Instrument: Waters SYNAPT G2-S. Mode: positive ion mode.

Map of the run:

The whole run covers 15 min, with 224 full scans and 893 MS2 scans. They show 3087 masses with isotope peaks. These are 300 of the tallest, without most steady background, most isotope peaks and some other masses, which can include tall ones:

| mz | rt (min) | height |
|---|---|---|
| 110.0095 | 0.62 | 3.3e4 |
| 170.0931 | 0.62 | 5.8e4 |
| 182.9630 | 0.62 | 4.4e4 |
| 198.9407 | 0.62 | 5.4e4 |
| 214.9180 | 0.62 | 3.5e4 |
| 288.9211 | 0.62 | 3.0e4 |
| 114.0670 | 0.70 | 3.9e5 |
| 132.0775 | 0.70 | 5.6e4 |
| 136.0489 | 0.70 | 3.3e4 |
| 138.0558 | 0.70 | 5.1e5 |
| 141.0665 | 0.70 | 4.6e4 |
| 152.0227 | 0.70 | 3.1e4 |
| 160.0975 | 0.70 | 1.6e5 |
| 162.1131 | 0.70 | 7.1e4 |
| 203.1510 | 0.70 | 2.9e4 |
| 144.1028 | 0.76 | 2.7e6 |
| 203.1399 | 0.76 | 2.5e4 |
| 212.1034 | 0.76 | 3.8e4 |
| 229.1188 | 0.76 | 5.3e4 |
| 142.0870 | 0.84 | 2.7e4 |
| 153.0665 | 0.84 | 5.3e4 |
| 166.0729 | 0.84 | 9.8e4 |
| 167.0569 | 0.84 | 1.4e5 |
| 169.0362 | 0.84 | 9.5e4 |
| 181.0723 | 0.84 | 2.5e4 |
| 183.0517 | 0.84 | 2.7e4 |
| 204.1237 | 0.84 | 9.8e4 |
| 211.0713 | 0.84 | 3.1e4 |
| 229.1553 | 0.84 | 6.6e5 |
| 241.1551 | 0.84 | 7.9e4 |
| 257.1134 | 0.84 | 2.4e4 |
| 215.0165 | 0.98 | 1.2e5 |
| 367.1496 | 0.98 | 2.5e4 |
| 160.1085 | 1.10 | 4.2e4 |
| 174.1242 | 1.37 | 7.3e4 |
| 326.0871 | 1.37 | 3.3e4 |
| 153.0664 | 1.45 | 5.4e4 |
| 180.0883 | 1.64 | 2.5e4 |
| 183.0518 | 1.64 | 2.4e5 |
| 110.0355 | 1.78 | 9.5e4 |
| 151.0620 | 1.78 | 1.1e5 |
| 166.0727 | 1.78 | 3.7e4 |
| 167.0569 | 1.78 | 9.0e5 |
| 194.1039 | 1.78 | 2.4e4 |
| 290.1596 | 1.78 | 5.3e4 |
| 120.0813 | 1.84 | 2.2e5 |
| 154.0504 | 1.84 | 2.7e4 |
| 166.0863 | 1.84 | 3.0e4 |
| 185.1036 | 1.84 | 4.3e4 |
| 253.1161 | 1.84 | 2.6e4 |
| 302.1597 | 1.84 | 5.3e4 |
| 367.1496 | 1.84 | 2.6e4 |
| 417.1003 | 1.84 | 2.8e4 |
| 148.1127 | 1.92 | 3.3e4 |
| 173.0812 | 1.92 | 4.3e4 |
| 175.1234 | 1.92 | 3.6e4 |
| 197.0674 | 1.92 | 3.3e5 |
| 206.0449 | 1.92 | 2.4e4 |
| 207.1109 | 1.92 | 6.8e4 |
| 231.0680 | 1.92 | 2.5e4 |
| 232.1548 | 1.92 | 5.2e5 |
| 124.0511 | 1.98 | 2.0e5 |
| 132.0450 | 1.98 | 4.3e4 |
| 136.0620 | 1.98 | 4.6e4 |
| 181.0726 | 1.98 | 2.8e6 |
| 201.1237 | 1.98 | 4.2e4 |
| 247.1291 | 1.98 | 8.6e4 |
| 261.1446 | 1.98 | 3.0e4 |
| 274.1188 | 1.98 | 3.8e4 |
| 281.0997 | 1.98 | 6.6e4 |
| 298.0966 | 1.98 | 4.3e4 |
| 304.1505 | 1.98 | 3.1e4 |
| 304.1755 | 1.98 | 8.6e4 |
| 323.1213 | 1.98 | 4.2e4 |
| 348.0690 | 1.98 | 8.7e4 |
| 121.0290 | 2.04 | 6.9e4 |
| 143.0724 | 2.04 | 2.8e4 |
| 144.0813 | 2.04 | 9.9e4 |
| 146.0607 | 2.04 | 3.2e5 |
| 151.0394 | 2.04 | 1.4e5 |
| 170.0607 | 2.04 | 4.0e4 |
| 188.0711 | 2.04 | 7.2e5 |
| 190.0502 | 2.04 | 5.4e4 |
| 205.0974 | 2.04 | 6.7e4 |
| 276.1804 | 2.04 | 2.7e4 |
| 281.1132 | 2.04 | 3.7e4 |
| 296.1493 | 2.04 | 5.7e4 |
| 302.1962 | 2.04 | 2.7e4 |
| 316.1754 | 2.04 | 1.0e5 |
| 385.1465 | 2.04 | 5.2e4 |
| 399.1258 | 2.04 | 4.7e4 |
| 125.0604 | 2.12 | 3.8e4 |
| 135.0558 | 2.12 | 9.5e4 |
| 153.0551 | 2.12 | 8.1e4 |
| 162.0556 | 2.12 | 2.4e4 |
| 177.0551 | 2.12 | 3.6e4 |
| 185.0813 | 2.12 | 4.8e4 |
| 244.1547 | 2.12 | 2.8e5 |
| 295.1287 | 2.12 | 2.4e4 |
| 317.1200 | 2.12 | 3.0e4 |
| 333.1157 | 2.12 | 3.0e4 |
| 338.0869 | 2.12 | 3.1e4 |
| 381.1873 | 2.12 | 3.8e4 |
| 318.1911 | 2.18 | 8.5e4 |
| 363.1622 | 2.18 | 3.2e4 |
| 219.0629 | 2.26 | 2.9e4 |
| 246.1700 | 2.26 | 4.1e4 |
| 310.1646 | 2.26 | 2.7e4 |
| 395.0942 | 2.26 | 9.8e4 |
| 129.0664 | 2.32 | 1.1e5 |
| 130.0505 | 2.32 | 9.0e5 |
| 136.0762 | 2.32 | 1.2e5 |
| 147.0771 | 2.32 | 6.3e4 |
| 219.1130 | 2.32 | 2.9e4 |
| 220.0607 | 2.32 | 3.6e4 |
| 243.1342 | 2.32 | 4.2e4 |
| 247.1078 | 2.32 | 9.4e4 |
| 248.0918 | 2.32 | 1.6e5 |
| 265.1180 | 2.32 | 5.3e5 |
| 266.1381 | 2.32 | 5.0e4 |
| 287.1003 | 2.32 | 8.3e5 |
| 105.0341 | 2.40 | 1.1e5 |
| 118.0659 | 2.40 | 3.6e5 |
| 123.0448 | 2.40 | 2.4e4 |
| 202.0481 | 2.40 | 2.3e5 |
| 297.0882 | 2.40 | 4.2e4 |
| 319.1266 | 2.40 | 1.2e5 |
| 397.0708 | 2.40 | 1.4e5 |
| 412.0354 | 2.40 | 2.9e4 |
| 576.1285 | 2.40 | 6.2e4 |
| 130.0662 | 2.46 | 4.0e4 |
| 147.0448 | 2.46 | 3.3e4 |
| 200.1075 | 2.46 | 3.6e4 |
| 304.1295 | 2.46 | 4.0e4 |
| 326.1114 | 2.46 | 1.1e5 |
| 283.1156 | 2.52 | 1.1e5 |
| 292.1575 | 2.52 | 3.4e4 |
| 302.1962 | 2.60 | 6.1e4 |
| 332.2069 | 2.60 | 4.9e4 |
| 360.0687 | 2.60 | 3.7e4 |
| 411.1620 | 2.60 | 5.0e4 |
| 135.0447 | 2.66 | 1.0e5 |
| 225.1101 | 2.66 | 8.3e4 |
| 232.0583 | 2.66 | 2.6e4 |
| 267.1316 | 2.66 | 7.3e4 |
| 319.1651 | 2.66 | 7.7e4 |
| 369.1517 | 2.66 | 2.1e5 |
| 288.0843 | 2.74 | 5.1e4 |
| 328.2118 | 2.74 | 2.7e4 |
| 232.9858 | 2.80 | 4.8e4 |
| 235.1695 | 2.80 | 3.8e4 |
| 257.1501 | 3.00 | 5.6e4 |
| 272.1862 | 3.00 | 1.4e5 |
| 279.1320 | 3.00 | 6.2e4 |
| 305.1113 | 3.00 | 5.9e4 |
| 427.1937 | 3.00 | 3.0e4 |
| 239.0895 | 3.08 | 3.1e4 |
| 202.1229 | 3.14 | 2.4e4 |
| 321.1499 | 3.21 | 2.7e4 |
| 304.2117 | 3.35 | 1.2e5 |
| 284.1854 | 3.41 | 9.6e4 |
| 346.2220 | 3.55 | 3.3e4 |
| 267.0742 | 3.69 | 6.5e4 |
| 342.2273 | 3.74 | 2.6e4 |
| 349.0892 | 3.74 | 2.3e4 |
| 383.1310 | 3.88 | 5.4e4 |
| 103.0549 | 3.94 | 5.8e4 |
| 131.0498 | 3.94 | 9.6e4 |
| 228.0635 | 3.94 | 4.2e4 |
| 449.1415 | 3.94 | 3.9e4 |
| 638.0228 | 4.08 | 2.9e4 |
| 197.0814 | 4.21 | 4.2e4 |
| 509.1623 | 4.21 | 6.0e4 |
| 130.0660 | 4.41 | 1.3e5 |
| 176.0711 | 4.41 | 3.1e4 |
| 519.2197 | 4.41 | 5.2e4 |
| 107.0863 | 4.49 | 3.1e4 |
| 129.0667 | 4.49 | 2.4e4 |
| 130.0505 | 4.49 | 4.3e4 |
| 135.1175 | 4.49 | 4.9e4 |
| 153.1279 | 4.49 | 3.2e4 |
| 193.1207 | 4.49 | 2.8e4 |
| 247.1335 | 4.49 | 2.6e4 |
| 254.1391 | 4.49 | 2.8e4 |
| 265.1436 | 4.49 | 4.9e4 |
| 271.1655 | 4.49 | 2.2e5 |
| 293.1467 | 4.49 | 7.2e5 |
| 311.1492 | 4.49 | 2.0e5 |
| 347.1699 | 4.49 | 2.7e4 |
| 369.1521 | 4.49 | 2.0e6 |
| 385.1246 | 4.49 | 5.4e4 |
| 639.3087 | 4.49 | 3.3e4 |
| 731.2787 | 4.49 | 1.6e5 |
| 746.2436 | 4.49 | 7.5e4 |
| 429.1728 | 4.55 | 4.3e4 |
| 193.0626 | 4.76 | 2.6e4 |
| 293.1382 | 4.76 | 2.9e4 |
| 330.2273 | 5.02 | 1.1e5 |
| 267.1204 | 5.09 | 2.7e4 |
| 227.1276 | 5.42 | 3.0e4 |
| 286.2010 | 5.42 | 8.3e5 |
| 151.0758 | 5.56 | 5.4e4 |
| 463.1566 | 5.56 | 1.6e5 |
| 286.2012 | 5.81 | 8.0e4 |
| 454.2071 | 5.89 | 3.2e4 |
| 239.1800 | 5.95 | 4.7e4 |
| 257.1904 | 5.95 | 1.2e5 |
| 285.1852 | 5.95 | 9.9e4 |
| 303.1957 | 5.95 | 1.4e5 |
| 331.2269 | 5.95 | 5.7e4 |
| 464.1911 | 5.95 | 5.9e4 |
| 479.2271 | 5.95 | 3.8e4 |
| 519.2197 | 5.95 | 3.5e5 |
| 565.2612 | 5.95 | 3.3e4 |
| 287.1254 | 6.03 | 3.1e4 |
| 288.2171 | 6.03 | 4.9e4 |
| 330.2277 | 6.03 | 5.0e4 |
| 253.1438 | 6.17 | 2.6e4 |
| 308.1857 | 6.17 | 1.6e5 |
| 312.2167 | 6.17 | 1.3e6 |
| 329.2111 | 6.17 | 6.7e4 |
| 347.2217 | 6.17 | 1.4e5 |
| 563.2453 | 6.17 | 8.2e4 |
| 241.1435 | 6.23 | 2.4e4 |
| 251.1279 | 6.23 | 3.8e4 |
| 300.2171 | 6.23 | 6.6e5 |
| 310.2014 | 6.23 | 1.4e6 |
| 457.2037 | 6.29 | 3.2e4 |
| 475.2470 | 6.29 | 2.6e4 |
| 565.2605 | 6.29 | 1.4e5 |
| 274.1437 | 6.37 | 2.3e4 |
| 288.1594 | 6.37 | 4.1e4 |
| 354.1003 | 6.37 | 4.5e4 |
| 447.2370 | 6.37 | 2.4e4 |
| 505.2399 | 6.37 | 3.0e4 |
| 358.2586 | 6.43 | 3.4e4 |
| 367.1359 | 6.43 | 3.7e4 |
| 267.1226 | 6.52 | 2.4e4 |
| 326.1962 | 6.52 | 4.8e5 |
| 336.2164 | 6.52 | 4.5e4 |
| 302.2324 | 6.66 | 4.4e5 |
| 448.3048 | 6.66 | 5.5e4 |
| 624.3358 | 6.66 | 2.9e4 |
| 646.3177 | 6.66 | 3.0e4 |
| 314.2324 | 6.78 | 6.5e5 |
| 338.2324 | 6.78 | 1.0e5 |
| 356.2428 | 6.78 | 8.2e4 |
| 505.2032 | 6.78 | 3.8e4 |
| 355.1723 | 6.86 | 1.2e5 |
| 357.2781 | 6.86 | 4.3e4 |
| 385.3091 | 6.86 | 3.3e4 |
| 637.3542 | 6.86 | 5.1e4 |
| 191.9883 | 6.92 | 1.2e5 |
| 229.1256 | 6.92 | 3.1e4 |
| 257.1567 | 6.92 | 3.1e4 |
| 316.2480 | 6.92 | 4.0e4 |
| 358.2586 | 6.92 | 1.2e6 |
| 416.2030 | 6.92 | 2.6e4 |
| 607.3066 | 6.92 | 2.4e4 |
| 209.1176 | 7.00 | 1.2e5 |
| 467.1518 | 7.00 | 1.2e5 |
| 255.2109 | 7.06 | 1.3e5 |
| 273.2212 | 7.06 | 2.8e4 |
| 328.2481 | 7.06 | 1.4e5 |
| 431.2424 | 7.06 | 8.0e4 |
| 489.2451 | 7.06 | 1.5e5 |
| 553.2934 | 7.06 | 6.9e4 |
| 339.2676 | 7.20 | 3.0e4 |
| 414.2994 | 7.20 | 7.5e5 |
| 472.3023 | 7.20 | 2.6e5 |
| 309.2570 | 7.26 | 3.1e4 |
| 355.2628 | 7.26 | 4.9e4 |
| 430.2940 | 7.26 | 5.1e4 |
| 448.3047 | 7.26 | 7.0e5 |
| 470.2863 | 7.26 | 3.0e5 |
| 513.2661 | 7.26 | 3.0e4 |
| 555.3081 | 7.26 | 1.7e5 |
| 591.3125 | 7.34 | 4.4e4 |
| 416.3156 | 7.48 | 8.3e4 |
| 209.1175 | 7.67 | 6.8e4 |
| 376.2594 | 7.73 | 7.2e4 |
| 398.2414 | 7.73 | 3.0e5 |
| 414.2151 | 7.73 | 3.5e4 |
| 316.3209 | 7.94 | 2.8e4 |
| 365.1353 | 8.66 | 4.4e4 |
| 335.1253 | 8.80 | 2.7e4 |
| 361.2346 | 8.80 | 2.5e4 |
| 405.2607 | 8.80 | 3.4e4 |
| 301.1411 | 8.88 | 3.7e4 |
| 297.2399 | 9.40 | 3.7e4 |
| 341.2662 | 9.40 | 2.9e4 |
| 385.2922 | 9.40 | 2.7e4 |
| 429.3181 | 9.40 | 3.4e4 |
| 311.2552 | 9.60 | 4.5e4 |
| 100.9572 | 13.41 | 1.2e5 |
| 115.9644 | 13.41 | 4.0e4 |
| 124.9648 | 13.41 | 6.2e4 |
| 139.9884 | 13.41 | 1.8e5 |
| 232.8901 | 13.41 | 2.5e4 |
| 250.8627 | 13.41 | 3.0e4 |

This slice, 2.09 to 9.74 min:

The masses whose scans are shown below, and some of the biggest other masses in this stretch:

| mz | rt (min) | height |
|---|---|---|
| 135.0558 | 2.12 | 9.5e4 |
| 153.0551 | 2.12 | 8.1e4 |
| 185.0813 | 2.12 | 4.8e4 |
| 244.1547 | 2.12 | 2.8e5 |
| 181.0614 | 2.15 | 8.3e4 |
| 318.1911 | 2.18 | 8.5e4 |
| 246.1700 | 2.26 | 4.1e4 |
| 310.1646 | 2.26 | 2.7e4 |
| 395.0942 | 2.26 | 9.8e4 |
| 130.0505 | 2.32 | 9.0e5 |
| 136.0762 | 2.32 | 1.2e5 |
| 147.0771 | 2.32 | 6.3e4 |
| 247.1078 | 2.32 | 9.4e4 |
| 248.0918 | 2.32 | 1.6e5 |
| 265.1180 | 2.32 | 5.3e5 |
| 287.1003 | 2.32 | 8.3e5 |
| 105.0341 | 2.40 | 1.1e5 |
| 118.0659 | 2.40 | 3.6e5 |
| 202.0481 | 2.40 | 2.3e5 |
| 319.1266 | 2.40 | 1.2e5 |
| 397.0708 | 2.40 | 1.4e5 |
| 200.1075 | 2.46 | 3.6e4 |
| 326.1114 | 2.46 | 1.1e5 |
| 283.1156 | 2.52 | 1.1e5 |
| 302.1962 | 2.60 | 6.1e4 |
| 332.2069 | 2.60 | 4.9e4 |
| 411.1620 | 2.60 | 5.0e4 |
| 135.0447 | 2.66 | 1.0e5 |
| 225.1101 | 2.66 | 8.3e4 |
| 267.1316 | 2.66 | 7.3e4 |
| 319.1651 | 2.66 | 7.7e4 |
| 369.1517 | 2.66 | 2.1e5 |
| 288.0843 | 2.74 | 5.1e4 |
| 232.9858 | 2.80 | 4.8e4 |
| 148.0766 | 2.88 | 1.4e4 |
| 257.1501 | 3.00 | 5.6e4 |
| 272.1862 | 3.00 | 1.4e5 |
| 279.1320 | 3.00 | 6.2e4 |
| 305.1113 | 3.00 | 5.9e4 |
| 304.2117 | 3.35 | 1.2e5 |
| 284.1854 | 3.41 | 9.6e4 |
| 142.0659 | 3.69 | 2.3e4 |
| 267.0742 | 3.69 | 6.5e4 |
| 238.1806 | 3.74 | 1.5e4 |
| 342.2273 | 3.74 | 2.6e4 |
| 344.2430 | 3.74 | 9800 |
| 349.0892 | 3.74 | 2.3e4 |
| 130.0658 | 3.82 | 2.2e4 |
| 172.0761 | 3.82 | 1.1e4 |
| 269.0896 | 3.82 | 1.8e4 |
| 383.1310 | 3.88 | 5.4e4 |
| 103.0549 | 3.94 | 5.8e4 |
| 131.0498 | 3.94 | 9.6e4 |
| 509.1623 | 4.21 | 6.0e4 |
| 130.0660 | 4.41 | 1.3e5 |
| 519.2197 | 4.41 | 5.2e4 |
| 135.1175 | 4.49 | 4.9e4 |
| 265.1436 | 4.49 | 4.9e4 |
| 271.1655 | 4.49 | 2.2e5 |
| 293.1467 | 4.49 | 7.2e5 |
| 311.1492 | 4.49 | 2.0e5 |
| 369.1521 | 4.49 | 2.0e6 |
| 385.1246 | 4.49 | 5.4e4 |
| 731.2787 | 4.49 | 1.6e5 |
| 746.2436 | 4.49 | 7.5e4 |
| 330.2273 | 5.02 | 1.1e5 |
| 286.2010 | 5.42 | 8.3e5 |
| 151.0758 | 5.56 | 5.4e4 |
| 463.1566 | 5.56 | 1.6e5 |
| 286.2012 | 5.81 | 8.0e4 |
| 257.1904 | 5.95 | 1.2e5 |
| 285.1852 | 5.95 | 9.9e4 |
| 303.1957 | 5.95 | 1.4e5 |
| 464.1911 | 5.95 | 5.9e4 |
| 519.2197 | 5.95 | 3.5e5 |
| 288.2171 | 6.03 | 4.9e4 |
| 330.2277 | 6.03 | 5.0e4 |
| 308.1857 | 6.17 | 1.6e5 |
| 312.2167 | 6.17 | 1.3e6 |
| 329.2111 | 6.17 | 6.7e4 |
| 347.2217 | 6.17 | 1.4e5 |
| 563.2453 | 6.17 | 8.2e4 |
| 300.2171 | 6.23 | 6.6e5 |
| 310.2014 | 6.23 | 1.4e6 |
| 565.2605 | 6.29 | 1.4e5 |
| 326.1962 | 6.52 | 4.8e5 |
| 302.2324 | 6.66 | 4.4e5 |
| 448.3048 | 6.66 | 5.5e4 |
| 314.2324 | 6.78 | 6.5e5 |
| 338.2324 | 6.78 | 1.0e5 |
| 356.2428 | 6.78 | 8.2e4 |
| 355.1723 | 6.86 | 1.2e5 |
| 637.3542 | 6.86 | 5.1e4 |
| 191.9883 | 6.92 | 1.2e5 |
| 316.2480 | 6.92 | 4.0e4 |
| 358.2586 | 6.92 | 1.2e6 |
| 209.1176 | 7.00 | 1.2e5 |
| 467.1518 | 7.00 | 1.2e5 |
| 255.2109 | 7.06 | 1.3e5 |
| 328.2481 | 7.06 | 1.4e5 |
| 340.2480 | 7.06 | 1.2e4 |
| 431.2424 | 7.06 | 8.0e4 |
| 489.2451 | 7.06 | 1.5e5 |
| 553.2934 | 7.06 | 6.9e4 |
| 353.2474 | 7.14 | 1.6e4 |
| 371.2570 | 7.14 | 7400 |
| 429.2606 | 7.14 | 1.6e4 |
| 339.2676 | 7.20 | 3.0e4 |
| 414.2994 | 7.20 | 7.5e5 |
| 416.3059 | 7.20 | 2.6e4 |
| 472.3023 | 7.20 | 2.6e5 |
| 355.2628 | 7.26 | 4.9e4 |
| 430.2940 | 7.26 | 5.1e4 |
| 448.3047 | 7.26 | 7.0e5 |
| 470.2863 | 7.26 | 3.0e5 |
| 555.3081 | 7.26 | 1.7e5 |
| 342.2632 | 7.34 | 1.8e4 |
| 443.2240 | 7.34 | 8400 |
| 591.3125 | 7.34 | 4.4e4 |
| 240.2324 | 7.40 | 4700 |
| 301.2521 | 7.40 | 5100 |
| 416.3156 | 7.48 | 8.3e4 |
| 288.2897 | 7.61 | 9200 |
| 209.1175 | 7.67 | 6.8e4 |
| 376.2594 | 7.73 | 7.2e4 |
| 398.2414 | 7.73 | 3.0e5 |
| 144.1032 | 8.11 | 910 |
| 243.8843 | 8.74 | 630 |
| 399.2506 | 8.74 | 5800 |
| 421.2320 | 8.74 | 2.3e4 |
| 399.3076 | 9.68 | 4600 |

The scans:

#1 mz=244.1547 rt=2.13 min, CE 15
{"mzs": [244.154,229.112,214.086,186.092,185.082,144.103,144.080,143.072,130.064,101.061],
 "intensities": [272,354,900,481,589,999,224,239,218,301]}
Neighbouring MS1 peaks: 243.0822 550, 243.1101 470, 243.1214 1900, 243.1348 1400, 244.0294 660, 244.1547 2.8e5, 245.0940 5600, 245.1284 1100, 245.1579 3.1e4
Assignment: Tentative composition C12H22NO4+.

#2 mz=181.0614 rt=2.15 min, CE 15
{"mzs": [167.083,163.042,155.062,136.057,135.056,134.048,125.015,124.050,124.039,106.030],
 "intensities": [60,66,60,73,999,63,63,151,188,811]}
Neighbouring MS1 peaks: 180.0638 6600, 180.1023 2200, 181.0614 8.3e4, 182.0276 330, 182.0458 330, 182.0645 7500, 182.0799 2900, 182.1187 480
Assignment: Tentative composition C8H9N2O3+.
Possible structures for C8H8N2O3 [M+H]+ (probability):
  Nicotinuric acid, O=C(O)CNC(=O)c1cccnc1 0.14
  something else 0.86
Peak formulas, by exact mass:
  106.030 = C6H4NO+
  124.039 = C6H6NO2+
  135.056 = C7H7N2O+

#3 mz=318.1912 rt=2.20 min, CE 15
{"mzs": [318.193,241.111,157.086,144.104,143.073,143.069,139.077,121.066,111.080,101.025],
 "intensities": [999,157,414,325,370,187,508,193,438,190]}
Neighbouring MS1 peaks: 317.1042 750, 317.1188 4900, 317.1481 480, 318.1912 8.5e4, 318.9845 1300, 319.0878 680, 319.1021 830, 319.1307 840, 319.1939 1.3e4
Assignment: Likely the lipid CAR 8:1;O2 (C15H27NO6, [M+H]+). A better scan would help confirm this.
Peak formulas, by exact mass:
  101.025 = C4H5O3+
  111.080 = C7H11O+
  121.066 = C8H9O+
  139.077 = C8H11O2+
  143.069 = C7H11O3+
  157.086 = C8H13O3+
  318.193 = precursor

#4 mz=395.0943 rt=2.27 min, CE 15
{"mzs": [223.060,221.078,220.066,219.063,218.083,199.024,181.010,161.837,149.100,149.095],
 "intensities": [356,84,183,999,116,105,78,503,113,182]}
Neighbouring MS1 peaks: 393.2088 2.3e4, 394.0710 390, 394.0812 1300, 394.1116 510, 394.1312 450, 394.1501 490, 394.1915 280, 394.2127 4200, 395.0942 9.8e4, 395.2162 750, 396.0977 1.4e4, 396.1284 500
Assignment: Tentative composition C16H20NaO10+. Likely class: Organooxygen compounds.
Peak formulas, by exact mass:
  149.095 = C8H14NaO+
  181.010 = C6H6NaO5+
  199.024 = C8H7O6+
  219.063 = C10H12NaO4+
  221.078 = C10H14NaO4+

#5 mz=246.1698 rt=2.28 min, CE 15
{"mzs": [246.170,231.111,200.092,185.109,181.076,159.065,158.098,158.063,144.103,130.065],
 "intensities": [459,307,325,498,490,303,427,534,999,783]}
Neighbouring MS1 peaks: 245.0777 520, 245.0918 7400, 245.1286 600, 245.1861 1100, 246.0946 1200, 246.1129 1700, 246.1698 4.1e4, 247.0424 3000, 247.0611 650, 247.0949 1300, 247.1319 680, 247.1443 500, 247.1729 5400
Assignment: Tentative composition C12H24NO4+. Much of the strong signal is not assigned to this ion.

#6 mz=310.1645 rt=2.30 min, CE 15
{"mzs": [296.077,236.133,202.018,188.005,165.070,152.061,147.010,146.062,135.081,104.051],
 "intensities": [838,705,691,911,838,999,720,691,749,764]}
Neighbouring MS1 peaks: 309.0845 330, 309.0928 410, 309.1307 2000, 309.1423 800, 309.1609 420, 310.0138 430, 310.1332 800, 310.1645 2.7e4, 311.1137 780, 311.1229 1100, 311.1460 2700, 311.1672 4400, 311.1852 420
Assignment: Composition C16H24NO5+; not identified further. A better scan would help confirm this. Much of the strong signal is not assigned to this ion.

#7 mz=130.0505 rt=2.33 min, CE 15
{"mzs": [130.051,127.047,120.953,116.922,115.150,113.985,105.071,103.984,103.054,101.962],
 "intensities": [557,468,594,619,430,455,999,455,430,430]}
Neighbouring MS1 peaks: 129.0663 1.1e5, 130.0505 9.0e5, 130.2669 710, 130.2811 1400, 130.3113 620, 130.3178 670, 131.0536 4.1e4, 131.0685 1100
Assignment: Tentative composition C5H8NO3+. Possibly formed in the source. Much of the strong signal is not assigned to this ion.

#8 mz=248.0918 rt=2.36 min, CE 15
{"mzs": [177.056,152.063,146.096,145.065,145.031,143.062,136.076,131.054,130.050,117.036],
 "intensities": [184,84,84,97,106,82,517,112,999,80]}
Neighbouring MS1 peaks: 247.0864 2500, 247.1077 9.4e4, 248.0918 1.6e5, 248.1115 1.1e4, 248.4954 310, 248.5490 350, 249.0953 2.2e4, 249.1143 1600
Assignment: Tentative composition C13H14NO4+.
Peak formulas, by exact mass:
  130.050 = C5H8NO3+
  136.076 = C8H10NO+
  145.065 = C10H9O+
  146.096 = C10H12N+
  177.056 = C10H9O3+

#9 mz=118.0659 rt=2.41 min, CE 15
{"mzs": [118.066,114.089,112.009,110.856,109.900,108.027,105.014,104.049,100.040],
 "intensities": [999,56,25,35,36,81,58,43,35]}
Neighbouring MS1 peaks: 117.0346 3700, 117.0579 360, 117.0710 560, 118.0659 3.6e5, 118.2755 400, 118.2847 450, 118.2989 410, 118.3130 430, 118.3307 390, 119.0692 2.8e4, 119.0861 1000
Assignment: Tentative composition C8H8N+. A better scan would help confirm this.

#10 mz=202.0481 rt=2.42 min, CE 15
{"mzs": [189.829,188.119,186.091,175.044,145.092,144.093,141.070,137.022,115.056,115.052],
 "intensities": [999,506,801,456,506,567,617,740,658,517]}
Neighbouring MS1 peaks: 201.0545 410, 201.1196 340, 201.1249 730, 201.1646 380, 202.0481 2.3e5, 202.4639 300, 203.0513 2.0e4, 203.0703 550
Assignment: Tentative composition C9H9NNaO3+. Another ion of the same compound would help confirm this. Much of the strong signal is not assigned to this ion.

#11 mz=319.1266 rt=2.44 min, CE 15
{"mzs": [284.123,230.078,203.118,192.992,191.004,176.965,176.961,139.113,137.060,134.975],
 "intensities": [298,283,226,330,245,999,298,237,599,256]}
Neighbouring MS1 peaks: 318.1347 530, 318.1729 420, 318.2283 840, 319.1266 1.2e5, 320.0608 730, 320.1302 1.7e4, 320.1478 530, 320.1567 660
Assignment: Composition C14H20N2NaO5+; not identified further. A better scan would help confirm this.

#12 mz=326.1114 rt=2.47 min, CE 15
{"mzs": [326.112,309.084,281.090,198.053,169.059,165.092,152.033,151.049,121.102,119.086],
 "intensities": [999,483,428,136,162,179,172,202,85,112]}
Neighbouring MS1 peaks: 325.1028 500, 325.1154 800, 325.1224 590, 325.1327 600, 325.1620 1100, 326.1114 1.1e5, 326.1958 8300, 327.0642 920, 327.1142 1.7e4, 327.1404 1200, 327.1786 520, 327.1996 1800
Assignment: Likely indol-3-ylacetylglutamine, NC(=O)CCC(NC(=O)Cc1c[nH]c2ccccc12)C(=O)O (C15H17N3O4, [M+Na]+). A better scan would help confirm this.
Possible structures for C15H17N3O4 [M+Na]+ (probability):
  indol-3-ylacetylglutamine, NC(=O)CCC(NC(=O)Cc1c[nH]c2ccccc12)C(=O)O 0.70
  NC(=O)CCC(NC(=O)Cc1cc2ccccc2[nH]1)C(=O)O 0.03
  something else 0.27
Peak formulas, by exact mass:
  119.086 = C9H11+
  121.102 = C9H13+
  165.092 = C10H13O2+
  169.059 = C5H10N2NaO3+
  198.053 = C10H9NNaO2+
  281.090 = C14H14N2NaO3+
  309.084 = C15H14N2NaO4+
  326.112 = precursor

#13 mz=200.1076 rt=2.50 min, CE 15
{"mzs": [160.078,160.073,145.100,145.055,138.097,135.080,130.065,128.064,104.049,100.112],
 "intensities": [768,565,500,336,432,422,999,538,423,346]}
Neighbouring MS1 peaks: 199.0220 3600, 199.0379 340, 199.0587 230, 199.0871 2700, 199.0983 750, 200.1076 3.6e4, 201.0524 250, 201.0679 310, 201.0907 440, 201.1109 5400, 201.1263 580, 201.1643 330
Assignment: Tentative composition C13H14NO+. A better scan would help confirm this. Much of the strong signal is not assigned to this ion.

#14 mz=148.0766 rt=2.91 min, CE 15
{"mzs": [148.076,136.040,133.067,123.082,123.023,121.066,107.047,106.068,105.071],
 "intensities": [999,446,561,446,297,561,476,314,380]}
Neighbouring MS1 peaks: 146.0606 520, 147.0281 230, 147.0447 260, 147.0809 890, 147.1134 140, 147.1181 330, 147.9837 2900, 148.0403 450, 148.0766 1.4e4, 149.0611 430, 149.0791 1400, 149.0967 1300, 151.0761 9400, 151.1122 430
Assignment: Composition C9H10NO+; not identified further. A better scan would help confirm this. Much of the strong signal is not assigned to this ion.

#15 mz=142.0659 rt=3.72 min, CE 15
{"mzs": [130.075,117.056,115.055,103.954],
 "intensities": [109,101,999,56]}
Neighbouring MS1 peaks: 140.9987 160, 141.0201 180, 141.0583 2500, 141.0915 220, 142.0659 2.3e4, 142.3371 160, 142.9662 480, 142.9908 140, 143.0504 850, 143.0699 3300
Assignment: Composition C10H8N+; not identified further. A better scan would help confirm this.
Peak formulas, by exact mass:
  115.055 = C9H7+

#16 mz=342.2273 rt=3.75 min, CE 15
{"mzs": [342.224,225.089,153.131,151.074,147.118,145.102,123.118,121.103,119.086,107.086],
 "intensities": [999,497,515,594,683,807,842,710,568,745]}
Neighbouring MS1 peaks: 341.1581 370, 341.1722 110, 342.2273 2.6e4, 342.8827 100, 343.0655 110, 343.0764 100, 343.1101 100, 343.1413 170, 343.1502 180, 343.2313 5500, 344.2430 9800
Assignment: Composition C18H32NO5+; not identified further. A better scan would help confirm this. Much of the strong signal is not assigned to this ion.

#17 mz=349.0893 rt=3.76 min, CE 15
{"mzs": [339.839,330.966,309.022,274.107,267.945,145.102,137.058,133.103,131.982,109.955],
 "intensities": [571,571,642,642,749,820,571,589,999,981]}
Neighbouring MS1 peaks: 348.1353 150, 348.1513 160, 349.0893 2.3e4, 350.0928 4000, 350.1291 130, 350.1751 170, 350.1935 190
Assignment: Tentative composition C15H18NaO8+. Much of the strong signal is not assigned to this ion.

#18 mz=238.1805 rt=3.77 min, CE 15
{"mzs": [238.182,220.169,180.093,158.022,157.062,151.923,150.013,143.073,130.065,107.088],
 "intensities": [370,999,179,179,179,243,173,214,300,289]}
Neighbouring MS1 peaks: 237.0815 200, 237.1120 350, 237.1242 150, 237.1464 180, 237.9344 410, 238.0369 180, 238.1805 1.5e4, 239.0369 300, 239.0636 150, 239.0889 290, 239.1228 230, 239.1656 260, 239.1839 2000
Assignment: Tentative composition C14H24NO2+. Much of the strong signal is not assigned to this ion.

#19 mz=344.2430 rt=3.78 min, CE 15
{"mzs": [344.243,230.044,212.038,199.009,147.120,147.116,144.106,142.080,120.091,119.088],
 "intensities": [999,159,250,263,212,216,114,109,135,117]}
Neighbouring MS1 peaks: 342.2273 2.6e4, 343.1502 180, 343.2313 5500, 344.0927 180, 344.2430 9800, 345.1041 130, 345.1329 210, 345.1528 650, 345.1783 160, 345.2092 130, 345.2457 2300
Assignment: No formula scored well. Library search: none.

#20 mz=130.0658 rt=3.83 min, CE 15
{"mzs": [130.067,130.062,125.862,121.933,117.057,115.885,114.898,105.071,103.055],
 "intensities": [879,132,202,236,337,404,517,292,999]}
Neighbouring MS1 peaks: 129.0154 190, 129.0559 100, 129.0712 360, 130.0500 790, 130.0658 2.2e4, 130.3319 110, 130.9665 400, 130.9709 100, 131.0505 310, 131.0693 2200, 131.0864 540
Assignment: Elutes with scan 18, which has this ion among its fragments, so it may be a piece broken off in the ion source. Without that clue: Composition C9H8N+; not identified further. A better scan would help confirm this.

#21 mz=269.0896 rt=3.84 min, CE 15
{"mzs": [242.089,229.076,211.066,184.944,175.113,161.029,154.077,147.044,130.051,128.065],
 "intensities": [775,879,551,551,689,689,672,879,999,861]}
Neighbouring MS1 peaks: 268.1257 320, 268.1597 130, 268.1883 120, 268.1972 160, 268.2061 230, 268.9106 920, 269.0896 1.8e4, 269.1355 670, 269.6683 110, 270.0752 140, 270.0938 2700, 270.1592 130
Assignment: Tentative composition C13H14N2NaO3+. Another ion of the same compound would help confirm this. Much of the strong signal is not assigned to this ion.

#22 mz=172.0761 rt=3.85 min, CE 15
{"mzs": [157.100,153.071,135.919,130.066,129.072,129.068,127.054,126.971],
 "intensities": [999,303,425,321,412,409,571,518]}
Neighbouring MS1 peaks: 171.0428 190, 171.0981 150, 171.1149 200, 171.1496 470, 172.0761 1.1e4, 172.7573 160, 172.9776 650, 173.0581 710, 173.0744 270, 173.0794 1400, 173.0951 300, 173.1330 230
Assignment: Tentative composition C11H10NO+. A better scan would help confirm this. Much of the strong signal is not assigned to this ion.

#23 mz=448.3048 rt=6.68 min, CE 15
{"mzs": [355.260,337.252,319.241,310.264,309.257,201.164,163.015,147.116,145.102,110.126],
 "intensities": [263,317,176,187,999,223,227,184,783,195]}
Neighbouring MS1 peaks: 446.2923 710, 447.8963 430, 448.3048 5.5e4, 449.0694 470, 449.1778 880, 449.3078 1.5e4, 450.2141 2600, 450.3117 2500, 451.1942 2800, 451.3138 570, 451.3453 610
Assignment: Composition C26H42NO5+; not identified further. Likely class: Steroids and steroid derivatives.
Peak formulas, by exact mass:
  145.102 = C11H13+
  147.116 = C11H15+
  201.164 = C15H21+
  309.257 = C23H33+
  319.241 = C24H31+
  337.252 = C24H33O+

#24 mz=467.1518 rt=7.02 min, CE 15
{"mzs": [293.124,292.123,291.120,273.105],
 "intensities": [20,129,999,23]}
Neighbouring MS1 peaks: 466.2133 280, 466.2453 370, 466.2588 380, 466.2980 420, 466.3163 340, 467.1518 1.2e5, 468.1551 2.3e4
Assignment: Tentative composition C20H28NaO11+.
Peak formulas, by exact mass:
  291.120 = C14H20NaO5+

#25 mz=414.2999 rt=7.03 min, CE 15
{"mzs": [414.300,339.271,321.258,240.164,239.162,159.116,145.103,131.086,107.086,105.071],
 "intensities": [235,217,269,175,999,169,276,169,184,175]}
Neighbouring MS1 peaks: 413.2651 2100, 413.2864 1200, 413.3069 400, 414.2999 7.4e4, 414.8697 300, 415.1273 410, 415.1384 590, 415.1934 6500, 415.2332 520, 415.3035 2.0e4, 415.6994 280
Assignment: Composition C26H40NO3+; not identified further.
Peak formulas, by exact mass:
  105.071 = C8H9+
  107.086 = C8H11+
  131.086 = C10H11+
  159.116 = C12H15+
  321.258 = C24H33+
  339.271 = C24H35O+
  414.300 = precursor

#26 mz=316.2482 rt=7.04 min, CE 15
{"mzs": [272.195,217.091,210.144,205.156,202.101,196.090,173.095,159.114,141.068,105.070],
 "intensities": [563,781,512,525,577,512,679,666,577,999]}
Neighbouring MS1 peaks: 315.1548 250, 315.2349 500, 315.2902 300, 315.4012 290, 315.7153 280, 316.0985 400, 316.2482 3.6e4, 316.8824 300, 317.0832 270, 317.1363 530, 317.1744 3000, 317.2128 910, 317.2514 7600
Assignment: Tentative composition C17H34NO4+. A better scan would help confirm this. Much of the strong signal is not assigned to this ion.

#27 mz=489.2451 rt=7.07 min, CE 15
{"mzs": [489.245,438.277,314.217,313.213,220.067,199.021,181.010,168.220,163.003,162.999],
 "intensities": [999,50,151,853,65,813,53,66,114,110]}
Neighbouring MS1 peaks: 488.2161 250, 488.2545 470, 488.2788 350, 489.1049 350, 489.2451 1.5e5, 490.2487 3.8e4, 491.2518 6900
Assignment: Likely Androsterone glucuronide, CC12CCC3C(CCC4CC(OC5OC(C(=O)O)C(O)C(O)C5O)CCC43C)C1CCC2=O or a close isomer (C25H38O8, [M+Na]+).
Peak formulas, by exact mass:
  181.010 = C6H6NaO5+
  199.021 = C6H8NaO6+
  313.213 = C19H30NaO2+
  489.245 = precursor

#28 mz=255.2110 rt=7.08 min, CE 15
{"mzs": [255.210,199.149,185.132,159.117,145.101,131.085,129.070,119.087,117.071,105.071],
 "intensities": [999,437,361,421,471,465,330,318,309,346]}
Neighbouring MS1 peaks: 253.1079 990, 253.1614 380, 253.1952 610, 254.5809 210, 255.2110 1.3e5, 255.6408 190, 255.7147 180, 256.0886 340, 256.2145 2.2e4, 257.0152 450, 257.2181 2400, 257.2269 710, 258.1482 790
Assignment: Composition C19H27+; not identified further.
Peak formulas, by exact mass:
  105.071 = C8H9+
  117.071 = C9H9+
  119.087 = C9H11+
  129.070 = C10H9+
  131.085 = C10H11+
  145.101 = C11H13+
  159.117 = C12H15+
  185.132 = C14H17+
  199.149 = C15H19+
  255.210 = precursor

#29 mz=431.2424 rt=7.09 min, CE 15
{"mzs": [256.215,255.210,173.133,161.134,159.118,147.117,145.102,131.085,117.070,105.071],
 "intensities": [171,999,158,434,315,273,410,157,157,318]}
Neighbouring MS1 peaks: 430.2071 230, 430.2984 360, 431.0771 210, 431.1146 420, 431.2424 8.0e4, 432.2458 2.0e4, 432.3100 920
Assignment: Likely Androsterone glucuronide, CC12CCC3C(CCC4CC(OC5OC(C(=O)O)C(O)C(O)C5O)CCC43C)C1CCC2=O or a close isomer (C25H38O8, [M+H-2H2O]+). Likely class: Steroids and steroid derivatives.
Peak formulas, by exact mass:
  105.071 = C8H9+
  117.070 = C9H9+
  131.085 = C10H11+
  145.102 = C11H13+
  147.117 = C11H15+
  159.118 = C12H15+
  161.134 = C12H17+
  173.133 = C13H17+
  255.210 = C19H27+

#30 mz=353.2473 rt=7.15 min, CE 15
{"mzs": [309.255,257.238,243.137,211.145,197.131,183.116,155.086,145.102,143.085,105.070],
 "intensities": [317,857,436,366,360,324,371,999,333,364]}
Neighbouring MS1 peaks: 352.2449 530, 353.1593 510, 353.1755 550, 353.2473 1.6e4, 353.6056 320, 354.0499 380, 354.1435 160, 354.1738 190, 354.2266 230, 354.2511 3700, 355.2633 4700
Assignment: Tentative composition C24H33O2+.
Peak formulas, by exact mass:
  105.070 = C8H9+
  143.085 = C11H11+
  145.102 = C11H13+
  155.086 = C12H11+
  183.116 = C14H15+
  197.131 = C15H17+
  243.137 = C16H19O2+
  309.255 = C23H33+

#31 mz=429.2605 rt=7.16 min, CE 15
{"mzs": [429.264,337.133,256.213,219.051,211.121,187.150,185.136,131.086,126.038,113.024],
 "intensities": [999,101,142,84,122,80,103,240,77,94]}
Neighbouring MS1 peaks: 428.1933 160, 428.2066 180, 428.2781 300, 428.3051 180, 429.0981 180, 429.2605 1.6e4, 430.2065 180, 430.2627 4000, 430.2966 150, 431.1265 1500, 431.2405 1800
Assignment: Tentative composition C24H38NaO5+.

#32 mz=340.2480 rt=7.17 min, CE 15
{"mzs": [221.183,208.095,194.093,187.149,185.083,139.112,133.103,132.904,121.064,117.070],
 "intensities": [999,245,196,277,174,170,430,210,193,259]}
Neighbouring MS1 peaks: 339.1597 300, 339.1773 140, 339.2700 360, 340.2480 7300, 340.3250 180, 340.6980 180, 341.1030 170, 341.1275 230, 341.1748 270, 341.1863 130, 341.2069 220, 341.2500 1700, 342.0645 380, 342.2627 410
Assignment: Tentative composition C19H34NO4+. A better scan would help confirm this. Much of the strong signal is not assigned to this ion.

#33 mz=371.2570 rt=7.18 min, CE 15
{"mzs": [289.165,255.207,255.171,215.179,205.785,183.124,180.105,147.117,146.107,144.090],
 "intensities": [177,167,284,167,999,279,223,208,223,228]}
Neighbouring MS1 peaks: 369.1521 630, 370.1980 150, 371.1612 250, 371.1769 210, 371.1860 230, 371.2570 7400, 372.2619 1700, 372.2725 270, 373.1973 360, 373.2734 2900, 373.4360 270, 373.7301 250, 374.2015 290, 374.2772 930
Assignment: Tentative composition C24H35O3+. Another ion of the same compound would help confirm this. Much of the strong signal is not assigned to this ion.

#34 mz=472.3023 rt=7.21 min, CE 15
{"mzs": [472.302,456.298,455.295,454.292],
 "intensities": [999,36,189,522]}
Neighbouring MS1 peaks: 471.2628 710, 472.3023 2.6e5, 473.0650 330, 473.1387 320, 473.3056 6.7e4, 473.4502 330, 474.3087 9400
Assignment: Tentative composition C26H43NNaO5+.
Peak formulas, by exact mass:
  454.292 = C26H41NNaO4+
  472.302 = precursor

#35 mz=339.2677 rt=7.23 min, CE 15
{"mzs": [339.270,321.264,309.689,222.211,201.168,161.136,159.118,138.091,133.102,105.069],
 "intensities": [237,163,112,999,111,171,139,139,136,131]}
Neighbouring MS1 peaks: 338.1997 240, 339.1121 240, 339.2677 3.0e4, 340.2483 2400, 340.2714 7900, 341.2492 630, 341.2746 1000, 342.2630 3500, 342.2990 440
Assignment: Composition C24H35O+; not identified further. Possibly formed in the source. Much of the strong signal is not assigned to this ion.

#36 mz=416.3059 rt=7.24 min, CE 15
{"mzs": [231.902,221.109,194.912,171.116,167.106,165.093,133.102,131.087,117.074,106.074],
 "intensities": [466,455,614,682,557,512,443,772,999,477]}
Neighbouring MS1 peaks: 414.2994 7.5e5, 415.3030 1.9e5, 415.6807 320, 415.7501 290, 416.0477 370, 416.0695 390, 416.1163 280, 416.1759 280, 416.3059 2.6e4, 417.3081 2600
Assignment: Low-mass fragments fit 133.102 C10H13+. No formula scored well. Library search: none.

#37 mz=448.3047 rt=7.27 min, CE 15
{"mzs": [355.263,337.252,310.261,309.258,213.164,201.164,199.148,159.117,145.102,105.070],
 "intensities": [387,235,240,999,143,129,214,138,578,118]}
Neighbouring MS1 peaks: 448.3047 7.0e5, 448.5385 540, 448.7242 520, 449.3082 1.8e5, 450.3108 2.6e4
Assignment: Composition C26H42NO5+; not identified further. Likely class: Steroids and steroid derivatives.
Peak formulas, by exact mass:
  105.070 = C8H9+
  145.102 = C11H13+
  159.117 = C12H15+
  199.148 = C15H19+
  201.164 = C15H21+
  213.164 = C16H21+
  309.258 = C23H33+
  337.252 = C24H33O+
  355.263 = C24H35O2+

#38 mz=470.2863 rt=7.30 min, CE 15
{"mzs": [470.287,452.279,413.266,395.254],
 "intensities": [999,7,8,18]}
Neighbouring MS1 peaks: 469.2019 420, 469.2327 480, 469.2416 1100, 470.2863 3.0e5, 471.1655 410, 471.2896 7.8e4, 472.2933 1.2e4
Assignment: C26H41NNaO5+; most likely C26H41NO5 as [M+Na]+. No structure assigned. Likely class: Steroids and steroid derivatives.
Possible structures for C26H41NO5 [M+Na]+ (probability):
  CC(CCC(=O)NCC(=O)O)C1CCC2C3CCC4CC(=O)CCC4(C)C3CC(O)C12C (in silico) 0.14
  something else 0.86
Peak formulas, by exact mass:
  395.254 = C24H36NaO3+
  452.279 = C26H39NNaO4+
  470.287 = precursor

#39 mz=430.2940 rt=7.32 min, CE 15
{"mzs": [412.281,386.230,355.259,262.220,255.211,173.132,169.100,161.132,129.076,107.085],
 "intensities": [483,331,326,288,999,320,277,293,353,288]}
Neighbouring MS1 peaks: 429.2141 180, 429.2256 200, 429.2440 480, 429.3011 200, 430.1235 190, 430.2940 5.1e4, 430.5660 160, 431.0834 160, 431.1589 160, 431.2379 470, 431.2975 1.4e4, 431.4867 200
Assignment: Tentative composition C26H40NO4+. Much of the strong signal is not assigned to this ion.

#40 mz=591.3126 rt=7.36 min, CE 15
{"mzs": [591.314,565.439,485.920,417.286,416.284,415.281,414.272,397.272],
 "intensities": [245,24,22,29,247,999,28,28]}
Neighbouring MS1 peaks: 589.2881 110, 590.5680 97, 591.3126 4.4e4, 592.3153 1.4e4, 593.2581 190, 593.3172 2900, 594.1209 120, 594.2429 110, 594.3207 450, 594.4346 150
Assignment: Composition C30H48NaO10+; not identified further. A better scan would help confirm this.
Peak formulas, by exact mass:
  415.281 = C24H40NaO4+
  591.314 = precursor

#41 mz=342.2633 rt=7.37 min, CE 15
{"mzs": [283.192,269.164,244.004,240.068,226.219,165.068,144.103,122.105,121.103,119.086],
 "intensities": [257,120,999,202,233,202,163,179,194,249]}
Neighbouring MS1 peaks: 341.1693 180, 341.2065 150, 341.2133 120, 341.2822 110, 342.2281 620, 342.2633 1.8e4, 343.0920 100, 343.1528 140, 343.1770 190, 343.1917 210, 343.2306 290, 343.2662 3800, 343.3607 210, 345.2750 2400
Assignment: Tentative composition C19H36NO4+. A better scan would help confirm this. Much of the strong signal is not assigned to this ion.

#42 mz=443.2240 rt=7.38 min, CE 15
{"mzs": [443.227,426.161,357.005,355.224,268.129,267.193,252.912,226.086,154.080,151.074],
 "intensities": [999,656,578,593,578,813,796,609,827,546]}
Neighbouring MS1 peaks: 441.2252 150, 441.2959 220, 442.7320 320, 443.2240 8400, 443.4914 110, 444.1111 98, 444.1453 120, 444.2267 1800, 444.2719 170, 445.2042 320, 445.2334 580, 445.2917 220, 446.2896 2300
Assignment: Tentative composition C20H36NaO9+. A better scan would help confirm this.

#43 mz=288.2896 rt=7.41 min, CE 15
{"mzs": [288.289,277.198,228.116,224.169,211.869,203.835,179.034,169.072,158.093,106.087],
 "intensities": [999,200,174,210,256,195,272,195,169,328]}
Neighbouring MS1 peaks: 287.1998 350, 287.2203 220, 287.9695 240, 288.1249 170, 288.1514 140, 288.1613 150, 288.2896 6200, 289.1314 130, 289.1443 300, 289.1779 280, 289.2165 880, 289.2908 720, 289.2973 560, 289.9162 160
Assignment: Tentative composition C17H38NO2+. Much of the strong signal is not assigned to this ion.

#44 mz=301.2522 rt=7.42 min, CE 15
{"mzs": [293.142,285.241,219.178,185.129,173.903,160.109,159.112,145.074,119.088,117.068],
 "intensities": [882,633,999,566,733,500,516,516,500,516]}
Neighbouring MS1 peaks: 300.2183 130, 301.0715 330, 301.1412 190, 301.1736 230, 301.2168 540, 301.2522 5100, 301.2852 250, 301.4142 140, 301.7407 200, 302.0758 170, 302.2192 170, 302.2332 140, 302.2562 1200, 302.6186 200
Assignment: Tentative composition C21H33O+. A better scan would help confirm this. Much of the strong signal is not assigned to this ion.

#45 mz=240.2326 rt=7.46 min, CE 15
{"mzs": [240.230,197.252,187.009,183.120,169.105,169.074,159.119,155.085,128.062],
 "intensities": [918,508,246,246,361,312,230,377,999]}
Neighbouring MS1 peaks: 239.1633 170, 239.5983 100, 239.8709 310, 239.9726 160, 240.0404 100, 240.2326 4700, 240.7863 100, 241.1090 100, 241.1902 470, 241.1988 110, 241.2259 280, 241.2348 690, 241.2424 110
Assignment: Composition C15H30NO+; not identified further. A better scan would help confirm this.

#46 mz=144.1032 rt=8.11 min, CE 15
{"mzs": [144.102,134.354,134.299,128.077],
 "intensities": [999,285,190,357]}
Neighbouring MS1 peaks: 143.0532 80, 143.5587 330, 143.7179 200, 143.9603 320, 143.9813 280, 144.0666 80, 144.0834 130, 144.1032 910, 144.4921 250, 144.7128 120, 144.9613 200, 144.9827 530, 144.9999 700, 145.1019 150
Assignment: Tentative composition C7H14NO2+. A better scan would help confirm this. The spectrum may be mixed.

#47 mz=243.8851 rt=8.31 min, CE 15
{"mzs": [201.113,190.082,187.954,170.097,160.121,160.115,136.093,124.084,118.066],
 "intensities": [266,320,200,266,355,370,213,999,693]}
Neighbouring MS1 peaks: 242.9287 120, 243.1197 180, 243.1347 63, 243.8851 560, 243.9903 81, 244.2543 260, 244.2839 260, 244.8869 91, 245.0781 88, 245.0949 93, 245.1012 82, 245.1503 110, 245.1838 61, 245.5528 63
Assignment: No formula scored well. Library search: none. The spectrum may be mixed.

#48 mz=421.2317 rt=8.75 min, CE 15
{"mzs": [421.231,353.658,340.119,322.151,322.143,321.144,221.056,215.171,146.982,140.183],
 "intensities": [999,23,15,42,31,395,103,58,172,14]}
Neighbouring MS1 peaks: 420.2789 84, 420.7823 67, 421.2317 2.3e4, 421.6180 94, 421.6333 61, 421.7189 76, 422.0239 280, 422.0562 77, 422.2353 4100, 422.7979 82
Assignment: [M+Na]+ of C18H39O7P; best candidate, uncertain: Tri(butoxyethyl)phosphate, CCCCOCCOP(=O)(OCCOCCCC)OCCOCCCC. Likely class: Organic phosphoric acids and derivatives.
Possible structures for C18H39O7P [M+Na]+ (probability):
  Tri(butoxyethyl)phosphate, CCCCOCCOP(=O)(OCCOCCCC)OCCOCCCC 0.71
  something else 0.29
Peak formulas, by exact mass:
  146.982 = C2H5NaO4P+
  321.144 = C12H27NaO6P+
  421.231 = precursor

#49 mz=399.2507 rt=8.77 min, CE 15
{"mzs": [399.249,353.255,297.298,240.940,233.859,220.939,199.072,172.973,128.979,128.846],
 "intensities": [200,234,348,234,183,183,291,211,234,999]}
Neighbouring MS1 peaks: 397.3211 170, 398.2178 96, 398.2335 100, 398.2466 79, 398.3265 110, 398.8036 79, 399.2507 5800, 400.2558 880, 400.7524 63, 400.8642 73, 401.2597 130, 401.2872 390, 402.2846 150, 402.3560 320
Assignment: Elutes with scan 48, and together they fit one molecule, C18H39O7P, as [M+Na]+ there and [M+H]+ here. So this ion is probably C18H40O7P+.

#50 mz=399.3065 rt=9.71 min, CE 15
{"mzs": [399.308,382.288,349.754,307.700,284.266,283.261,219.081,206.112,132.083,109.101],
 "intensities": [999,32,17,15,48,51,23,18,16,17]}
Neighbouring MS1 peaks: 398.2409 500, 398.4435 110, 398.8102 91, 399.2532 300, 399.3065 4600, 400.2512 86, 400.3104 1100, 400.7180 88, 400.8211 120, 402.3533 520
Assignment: No formula scored well. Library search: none.

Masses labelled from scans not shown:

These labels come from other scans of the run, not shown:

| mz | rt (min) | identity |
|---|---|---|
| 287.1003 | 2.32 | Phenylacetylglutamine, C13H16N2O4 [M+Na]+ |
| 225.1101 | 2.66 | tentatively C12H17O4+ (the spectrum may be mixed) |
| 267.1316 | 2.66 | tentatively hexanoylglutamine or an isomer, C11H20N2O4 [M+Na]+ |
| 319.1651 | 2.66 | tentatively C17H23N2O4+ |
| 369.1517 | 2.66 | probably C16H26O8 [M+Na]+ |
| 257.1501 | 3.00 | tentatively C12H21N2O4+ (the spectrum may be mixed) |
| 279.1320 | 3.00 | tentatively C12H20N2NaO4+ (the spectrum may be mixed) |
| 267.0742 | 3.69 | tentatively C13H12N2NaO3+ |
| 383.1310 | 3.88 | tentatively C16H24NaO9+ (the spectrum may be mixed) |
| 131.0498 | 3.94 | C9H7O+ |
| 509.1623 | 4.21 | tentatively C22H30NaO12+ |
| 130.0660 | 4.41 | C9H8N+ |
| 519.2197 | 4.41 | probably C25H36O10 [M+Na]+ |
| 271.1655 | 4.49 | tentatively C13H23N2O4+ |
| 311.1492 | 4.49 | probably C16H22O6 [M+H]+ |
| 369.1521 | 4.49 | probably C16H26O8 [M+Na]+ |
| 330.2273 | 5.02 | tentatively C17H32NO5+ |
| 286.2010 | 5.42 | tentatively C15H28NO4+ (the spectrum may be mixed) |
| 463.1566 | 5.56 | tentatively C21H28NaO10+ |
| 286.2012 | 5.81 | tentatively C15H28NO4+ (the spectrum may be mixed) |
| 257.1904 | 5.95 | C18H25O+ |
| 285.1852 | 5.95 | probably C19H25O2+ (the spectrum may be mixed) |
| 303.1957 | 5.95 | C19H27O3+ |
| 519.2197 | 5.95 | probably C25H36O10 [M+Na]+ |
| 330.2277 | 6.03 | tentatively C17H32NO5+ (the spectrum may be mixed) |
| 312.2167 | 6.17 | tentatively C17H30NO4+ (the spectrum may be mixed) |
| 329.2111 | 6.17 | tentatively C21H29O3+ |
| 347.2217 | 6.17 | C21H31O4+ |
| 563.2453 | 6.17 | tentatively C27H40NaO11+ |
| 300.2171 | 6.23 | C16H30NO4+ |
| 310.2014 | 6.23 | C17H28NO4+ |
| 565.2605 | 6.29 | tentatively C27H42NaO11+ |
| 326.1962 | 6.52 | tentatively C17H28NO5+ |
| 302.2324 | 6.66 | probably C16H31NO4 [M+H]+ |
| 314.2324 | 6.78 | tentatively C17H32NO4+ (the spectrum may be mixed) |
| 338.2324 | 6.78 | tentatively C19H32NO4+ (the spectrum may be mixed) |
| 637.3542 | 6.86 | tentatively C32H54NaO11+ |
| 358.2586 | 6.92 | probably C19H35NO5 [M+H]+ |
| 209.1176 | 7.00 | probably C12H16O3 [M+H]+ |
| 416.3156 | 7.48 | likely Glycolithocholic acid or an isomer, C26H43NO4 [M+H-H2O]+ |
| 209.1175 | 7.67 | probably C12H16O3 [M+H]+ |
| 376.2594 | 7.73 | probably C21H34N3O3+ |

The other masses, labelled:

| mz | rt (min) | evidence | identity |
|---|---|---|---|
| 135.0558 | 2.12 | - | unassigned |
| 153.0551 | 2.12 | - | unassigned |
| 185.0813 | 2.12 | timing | probably an in-source fragment of the molecule that gives 244.1547 (tentatively C12H22NO4+) |
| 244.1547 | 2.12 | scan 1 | tentatively C12H22NO4+ |
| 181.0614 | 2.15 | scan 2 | tentatively C8H9N2O3+ |
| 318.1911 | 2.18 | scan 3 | likely CAR 8:1;O2, C15H27NO6 [M+H]+ |
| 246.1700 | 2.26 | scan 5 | tentatively C12H24NO4+ (the spectrum may be mixed) |
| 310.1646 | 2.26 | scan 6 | probably C16H24NO5+ (the spectrum may be mixed) |
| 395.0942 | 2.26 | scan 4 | tentatively C16H20NaO10+ |
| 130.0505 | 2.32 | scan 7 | tentatively C5H8NO3+ (the spectrum may be mixed) |
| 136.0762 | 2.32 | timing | probably an in-source fragment of the molecule that gives 248.0918 (tentatively C13H14NO4+) |
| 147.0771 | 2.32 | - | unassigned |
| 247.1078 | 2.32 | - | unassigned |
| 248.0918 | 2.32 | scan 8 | tentatively C13H14NO4+ |
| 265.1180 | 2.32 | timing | probably [M+H]+ of the molecule that gives 287.1003 (Phenylacetylglutamine) |
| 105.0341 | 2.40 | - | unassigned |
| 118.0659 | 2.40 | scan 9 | tentatively C8H8N+ |
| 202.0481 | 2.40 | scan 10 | tentatively C9H9NNaO3+ (the spectrum may be mixed) |
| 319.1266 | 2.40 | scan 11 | probably C14H20N2NaO5+ |
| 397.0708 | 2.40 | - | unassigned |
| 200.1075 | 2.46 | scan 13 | tentatively C13H14NO+ (the spectrum may be mixed) |
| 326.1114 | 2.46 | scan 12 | likely indol-3-ylacetylglutamine, C15H17N3O4 [M+Na]+ |
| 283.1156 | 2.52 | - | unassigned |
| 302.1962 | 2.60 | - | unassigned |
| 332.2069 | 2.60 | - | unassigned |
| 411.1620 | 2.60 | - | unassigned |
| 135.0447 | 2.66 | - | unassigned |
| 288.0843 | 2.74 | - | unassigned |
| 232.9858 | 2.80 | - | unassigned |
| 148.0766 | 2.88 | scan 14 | probably C9H10NO+ (the spectrum may be mixed) |
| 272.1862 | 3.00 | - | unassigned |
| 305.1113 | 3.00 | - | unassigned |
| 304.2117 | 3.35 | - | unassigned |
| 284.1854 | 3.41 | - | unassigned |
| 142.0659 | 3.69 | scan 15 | probably C10H8N+ |
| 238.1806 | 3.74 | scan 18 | tentatively C14H24NO2+ (the spectrum may be mixed) |
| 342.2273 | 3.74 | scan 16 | probably C18H32NO5+ (the spectrum may be mixed) |
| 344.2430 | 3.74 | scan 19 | unassigned |
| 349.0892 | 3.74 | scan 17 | tentatively C15H18NaO8+ (the spectrum may be mixed) |
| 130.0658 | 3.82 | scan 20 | probably C9H8N+ |
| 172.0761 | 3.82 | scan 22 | tentatively C11H10NO+ (the spectrum may be mixed) |
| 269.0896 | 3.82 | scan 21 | tentatively C13H14N2NaO3+ (the spectrum may be mixed) |
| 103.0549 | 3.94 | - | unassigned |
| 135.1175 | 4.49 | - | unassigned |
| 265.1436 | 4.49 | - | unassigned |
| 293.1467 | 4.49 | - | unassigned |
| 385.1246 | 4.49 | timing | probably [M+K]+ of the molecule that gives 369.1521 (C16H26O8) |
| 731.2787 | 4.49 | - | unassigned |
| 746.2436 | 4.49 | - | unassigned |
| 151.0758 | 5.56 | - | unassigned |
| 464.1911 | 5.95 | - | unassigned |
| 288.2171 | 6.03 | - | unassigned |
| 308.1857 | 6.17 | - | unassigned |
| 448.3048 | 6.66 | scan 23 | C26H42NO5+ |
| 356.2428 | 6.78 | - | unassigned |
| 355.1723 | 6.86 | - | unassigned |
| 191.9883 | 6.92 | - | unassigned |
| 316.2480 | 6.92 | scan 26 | tentatively C17H34NO4+ (the spectrum may be mixed) |
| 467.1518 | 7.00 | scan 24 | tentatively C20H28NaO11+ |
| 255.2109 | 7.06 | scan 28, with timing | C19H27+, probably an in-source fragment of the molecule that gives 431.2424 (likely Androsterone glucuronide or an isomer) |
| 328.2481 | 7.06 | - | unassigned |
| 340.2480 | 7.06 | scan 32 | tentatively C19H34NO4+ (the spectrum may be mixed) |
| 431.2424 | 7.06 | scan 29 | likely Androsterone glucuronide or an isomer, C25H38O8 [M+H-2H2O]+ |
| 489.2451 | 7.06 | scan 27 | likely Androsterone glucuronide or an isomer, C25H38O8 [M+Na]+ |
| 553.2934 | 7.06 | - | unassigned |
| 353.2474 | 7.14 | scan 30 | tentatively C24H33O2+ |
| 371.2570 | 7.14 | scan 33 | tentatively C24H35O3+ (the spectrum may be mixed) |
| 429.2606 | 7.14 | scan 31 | tentatively C24H38NaO5+ |
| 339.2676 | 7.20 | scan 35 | probably C24H35O+ (the spectrum may be mixed) |
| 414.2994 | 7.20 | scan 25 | C26H40NO3+ |
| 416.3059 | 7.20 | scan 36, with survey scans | probably an isotope peak of 414.2994 |
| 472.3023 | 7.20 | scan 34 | tentatively C26H43NNaO5+ |
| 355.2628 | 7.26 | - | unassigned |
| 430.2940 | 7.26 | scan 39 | tentatively C26H40NO4+ (the spectrum may be mixed) |
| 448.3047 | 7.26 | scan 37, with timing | probably [M+H]+ of the molecule that gives 470.2863 (C26H41NO5) |
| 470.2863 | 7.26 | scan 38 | probably C26H41NO5 [M+Na]+ |
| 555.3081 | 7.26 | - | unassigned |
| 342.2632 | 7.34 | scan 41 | tentatively C19H36NO4+ (the spectrum may be mixed) |
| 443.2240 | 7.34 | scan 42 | tentatively C20H36NaO9+ |
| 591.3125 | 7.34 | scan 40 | probably C30H48NaO10+ |
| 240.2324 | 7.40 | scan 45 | probably C15H30NO+ |
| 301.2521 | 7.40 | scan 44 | tentatively C21H33O+ (the spectrum may be mixed) |
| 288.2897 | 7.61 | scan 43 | tentatively C17H38NO2+ (the spectrum may be mixed) |
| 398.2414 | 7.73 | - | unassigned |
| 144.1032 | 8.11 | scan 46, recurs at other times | tentatively C7H14NO2+ (the spectrum may be mixed) (perhaps background, or a peak's tail) |
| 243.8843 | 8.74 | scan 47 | unassigned |
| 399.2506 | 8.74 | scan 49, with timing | probably [M+H]+ of the molecule that gives 421.2320 (tentatively Tri(butoxyethyl)phosphate), usually a lab contaminant |
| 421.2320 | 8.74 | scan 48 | tentatively Tri(butoxyethyl)phosphate, C18H39O7P [M+Na]+, usually a lab contaminant |
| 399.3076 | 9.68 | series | probably an ethoxylated polymer, in a series with steps of C2H4O |

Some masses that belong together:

- At 2.32 min, 2 masses probably come from one molecule, Phenylacetylglutamine (C13H16N2O4): 287.1003 [M+Na]+ and 265.1180 [M+H]+.
- At 4.49 min, 2 masses probably come from one molecule, C16H26O8: 369.1521 [M+Na]+ and 385.1246 [M+K]+.
- At 7.06 min, 2 masses probably come from one molecule, likely Androsterone glucuronide or an isomer (C25H38O8): 431.2424 [M+H-2H2O]+ and 255.2109 fragment.
- At 7.26 min, 2 masses probably come from one molecule, C26H41NO5: 470.2863 [M+Na]+ and 448.3047 [M+H]+.
- At 8.74 min, 2 masses probably come from one molecule, tentatively Tri(butoxyethyl)phosphate (C18H39O7P), usually a lab contaminant: 421.2320 [M+Na]+ and 399.2506 [M+H]+.